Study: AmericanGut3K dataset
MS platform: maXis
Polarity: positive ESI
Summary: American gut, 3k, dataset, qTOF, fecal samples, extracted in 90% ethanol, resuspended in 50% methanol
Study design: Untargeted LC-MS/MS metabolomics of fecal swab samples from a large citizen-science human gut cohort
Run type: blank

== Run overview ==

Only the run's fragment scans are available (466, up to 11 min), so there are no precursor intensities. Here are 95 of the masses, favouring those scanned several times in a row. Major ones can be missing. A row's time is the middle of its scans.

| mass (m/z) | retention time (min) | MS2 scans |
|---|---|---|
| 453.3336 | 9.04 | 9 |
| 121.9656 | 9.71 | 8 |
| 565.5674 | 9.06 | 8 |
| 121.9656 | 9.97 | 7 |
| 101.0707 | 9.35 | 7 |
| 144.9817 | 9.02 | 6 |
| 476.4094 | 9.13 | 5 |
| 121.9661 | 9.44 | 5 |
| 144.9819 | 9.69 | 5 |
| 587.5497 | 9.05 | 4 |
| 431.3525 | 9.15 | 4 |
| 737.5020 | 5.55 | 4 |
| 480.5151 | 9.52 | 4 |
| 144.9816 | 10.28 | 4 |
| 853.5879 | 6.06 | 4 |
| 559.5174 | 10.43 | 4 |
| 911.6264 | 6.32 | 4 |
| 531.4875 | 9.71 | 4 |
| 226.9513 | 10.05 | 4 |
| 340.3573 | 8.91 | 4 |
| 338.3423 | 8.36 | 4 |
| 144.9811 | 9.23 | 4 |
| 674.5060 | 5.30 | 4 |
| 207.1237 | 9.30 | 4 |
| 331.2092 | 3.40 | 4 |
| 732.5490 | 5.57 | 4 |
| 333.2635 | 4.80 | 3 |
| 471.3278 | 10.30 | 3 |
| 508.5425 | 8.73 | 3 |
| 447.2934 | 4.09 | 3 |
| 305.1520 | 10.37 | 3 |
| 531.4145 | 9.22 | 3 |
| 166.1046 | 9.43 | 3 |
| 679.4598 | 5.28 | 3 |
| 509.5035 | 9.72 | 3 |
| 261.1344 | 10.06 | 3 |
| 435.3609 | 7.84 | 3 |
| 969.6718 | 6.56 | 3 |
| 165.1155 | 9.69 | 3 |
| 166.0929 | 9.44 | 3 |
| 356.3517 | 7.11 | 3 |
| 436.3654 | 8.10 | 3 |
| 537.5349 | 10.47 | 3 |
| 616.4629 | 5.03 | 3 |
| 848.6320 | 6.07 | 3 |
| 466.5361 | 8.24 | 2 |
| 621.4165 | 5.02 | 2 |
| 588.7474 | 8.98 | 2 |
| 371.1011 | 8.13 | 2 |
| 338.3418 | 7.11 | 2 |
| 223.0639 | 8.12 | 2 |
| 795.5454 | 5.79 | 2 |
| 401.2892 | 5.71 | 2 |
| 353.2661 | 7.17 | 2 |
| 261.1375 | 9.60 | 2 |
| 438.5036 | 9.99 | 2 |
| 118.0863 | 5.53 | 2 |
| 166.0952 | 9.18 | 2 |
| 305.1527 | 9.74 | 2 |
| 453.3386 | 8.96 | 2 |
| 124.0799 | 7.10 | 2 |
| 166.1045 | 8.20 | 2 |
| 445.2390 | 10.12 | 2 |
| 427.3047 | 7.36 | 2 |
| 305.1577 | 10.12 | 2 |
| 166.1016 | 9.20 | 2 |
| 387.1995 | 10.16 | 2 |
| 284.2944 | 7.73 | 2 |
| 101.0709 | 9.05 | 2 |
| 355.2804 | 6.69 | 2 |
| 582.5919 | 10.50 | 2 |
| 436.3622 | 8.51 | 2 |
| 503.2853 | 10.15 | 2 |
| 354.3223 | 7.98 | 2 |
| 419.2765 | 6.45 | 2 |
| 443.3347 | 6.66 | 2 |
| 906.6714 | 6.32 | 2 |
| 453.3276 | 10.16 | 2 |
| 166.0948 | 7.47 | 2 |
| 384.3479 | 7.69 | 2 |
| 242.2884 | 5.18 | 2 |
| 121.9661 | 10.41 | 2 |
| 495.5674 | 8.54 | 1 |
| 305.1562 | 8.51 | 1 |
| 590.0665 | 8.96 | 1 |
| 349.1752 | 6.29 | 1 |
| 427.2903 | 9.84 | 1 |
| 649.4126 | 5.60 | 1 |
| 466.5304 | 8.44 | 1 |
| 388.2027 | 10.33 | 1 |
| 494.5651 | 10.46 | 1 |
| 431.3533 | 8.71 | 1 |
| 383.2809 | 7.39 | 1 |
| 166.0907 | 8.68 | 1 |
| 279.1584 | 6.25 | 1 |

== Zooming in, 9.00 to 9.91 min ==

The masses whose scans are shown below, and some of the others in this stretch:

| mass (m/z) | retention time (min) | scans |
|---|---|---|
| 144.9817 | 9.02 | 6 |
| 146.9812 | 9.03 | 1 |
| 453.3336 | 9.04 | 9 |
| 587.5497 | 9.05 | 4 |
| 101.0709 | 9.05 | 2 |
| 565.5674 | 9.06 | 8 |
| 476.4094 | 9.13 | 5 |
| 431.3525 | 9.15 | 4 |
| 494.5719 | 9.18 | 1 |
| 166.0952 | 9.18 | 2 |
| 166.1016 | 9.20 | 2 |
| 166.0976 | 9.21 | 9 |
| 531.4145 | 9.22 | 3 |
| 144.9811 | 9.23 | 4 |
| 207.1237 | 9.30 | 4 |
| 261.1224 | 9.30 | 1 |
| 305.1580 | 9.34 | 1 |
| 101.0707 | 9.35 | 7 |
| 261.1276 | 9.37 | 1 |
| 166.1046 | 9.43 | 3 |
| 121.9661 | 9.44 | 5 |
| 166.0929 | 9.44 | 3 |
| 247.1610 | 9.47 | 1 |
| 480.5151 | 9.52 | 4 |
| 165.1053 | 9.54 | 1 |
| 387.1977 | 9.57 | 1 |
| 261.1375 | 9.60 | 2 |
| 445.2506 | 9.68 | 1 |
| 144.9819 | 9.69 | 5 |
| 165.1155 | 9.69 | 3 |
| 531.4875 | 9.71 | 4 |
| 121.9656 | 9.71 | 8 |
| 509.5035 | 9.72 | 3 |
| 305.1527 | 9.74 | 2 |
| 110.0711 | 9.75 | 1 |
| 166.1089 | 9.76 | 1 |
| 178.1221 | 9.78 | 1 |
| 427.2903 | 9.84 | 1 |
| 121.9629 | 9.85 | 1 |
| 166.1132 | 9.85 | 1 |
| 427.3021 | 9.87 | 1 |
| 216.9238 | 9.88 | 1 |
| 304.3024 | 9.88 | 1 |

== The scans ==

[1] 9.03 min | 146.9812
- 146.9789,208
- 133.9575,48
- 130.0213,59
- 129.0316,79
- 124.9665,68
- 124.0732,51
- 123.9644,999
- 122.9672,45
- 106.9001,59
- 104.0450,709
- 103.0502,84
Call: Likely inorganic or metal-containing ion. Estimated probability 0.80.

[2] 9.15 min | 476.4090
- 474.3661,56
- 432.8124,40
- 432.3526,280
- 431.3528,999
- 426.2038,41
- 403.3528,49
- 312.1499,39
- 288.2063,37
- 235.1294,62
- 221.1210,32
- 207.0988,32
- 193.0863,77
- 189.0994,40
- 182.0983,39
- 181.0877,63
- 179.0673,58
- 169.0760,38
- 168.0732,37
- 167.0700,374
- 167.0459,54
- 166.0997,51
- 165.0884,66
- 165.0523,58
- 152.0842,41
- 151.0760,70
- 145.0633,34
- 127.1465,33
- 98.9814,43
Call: Ion formula probably C30H54NO3+. A better scan would help confirm this. Estimated probability 0.80.
Annotated peaks: 431.3528 C28H47O3+ (loss of C2H7N); 193.0863 C11H13O3+; 167.0700 C9H11O3+; 151.0760 C9H11O2+

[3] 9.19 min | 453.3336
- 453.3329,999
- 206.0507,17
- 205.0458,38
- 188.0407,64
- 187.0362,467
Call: Ion formula probably C30H45O3+. A better scan would help confirm this.

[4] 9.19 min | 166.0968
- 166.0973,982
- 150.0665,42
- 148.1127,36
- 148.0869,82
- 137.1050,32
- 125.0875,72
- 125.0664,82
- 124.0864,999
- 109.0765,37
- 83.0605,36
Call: C8H12N3O+; most likely C8H11N3O as [M+H]+. No structure assigned. Estimated probability 0.85.
Annotated peaks: 166.0973 C8H12N3O+ (precursor); 150.0665 C7H8N3O+ (loss of CH4); 148.0869 C8H10N3+ (loss of H2O); 124.0864 C6H10N3+ (loss of C2H2O)
Ranked candidates for C8H11N3O [M+H]+: N-(2,5-dimethylpyrimidin-4-yl)acetamide, CC(=O)Nc1nc(C)ncc1C (in silico) (9%); CC(=O)Nc1cnc(C)nc1C (in silico) (4%); CC(=O)Nc1nc(C)cnc1C (in silico) (4%); other (83%)

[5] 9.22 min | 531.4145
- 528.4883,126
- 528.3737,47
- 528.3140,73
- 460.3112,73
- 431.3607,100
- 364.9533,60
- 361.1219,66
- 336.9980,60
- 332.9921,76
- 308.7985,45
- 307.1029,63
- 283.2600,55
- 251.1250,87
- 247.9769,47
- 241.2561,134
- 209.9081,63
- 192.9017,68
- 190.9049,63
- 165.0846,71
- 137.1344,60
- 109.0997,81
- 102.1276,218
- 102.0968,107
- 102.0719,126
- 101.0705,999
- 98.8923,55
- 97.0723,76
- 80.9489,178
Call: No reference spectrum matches. No formula scored well. Small ions: 102.1276 C6H16N+, 101.0705 C4H9N2O+.

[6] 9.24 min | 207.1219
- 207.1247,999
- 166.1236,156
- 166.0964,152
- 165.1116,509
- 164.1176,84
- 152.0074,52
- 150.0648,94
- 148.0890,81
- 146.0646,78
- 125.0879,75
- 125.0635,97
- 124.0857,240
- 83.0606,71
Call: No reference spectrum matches. No formula scored well. Precursor loses C2H2O to 165.1116. Small ions: 166.0964 C8H12N3O+, 83.0606 C4H7N2+.

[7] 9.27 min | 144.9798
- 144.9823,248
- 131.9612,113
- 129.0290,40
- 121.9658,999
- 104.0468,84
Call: Likely inorganic or metal-containing ion. Estimated probability 0.80.

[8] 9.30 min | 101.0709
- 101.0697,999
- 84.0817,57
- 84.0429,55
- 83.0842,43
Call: Ion formula probably C4H9N2O+. A better scan would help confirm this.

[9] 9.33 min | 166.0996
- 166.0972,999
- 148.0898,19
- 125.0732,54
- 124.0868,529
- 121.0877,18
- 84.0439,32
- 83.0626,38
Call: C8H12N3O+; most likely C8H11N3O as [M+H]+. No structure assigned. Estimated probability 0.82.
Annotated peaks: 166.0972 C8H12N3O+ (precursor); 124.0868 C6H10N3+ (loss of C2H2O); 84.0439 C4H6NO+ (loss of C4H6N2)
Ranked candidates for C8H11N3O [M+H]+: N-(2,4-diaminophenyl)acetamide, CC(=O)Nc1ccc(N)cc1N (6%); CC(=O)Nc1ccc(C)c(N)n1 (in silico) (5%); CC(=O)Nc1nc(N)ccc1C (in silico) (4%); CC(=O)Nc1cc(C)cc(N)n1 (in silico) (4%); other (81%)

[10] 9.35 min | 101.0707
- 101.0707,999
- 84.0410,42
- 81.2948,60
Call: Ion formula probably C4H9N2O+. A better scan would help confirm this.

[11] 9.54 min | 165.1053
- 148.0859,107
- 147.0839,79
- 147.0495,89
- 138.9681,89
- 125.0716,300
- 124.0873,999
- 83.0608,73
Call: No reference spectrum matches. No formula scored well.

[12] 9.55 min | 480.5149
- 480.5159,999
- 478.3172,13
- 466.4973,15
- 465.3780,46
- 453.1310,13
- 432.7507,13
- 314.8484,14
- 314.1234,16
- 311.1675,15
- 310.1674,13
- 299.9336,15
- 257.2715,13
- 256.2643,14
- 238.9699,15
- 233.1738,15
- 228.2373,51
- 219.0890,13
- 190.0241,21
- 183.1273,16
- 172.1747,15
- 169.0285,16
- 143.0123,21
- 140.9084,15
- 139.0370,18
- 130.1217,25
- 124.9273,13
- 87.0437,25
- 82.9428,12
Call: Ion formula probably C32H66NO+. A better scan would help confirm this.

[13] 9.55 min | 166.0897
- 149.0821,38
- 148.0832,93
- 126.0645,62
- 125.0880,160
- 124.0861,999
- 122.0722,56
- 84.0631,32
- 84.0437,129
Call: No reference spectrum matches. No formula scored well.

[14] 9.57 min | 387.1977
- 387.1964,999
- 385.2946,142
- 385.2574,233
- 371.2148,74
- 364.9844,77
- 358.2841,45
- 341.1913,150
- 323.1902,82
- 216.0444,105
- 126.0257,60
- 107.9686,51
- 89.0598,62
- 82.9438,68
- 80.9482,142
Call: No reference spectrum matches. No formula scored well. Precursor loses CH2O2 to 341.1913. Small ions: 89.0598 C4H9O2+.

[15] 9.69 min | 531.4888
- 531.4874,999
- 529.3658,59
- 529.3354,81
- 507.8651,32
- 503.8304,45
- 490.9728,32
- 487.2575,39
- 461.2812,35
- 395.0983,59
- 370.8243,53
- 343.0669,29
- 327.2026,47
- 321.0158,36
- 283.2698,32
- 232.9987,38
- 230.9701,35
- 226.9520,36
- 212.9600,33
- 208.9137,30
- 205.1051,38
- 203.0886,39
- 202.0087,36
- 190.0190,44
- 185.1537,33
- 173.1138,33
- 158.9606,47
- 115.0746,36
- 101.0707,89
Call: Ion formula probably C32H64N2NaO2+. This ion alone may not settle the call.

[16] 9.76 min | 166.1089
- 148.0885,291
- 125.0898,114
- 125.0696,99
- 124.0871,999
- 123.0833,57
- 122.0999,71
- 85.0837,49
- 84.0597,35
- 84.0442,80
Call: Ion formula probably C7H12N5+. A better scan would help confirm this. Estimated probability 0.62.
Annotated peaks: 124.0871 C6H10N3+ (loss of CH2N2)
Ranked candidates for C7H11N5 [M+H]+: 2-(4,6-dimethylpyrimidin-2-yl)guanidine, Cc1cc(C)nc(N=C(N)N)n1 (12%); 2-(2,6-dimethylpyrimidin-4-yl)guanidine, Cc1cc(N=C(N)N)nc(C)n1 (4%); other (84%)

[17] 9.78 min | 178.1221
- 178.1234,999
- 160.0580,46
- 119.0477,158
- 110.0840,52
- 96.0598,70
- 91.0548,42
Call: Ion formula C11H16NO+; adduct and structure open. A better scan would help confirm this.

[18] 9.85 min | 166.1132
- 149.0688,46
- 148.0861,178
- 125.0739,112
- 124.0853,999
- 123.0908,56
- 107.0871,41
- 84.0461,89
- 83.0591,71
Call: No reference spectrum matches. No formula scored well.

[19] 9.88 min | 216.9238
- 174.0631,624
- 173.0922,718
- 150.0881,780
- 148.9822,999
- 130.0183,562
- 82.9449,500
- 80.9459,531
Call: Reads as salt cluster ion (C2O2ClF3Na3+). A better scan would help confirm this. Estimated probability 0.92.

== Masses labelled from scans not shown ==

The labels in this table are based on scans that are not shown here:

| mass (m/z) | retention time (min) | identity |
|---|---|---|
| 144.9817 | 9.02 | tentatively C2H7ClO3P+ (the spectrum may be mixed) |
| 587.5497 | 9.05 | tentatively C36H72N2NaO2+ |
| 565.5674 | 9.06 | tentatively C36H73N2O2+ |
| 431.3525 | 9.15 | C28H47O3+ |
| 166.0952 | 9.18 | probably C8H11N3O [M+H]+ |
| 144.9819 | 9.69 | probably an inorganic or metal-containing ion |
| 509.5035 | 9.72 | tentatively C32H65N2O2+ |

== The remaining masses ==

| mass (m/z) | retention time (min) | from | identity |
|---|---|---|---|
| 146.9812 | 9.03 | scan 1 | probably an inorganic or metal-containing ion |
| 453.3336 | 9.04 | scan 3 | tentatively C30H45O3+ |
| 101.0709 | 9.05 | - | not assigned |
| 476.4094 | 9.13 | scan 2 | tentatively C30H54NO3+ |
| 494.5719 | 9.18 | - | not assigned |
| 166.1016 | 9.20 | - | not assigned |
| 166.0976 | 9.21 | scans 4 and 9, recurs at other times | probably C8H11N3O [M+H]+ (perhaps background, or a peak's tail) |
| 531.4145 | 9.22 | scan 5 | not assigned |
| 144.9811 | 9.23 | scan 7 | probably an inorganic or metal-containing ion |
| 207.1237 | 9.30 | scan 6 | not assigned |
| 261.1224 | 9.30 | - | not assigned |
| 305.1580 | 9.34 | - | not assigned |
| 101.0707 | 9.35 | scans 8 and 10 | tentatively C4H9N2O+ |
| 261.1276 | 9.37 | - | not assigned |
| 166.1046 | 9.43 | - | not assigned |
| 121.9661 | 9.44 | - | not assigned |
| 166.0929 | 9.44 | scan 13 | not assigned |
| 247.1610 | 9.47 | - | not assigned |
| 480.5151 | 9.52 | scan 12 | tentatively C32H66NO+ |
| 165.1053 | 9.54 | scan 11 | not assigned |
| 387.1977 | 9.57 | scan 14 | not assigned |
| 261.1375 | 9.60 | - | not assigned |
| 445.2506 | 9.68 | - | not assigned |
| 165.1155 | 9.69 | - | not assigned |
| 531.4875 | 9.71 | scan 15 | tentatively C32H64N2NaO2+ |
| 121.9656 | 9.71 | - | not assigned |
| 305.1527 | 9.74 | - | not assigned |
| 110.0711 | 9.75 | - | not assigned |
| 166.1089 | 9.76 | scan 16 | tentatively C7H12N5+ |
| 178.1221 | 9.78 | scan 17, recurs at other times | probably C11H16NO+ (perhaps background, or a peak's tail) |
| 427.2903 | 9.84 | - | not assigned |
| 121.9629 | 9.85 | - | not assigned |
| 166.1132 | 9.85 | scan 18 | not assigned |
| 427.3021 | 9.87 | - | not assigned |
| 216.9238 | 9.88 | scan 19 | probably a salt cluster ion |
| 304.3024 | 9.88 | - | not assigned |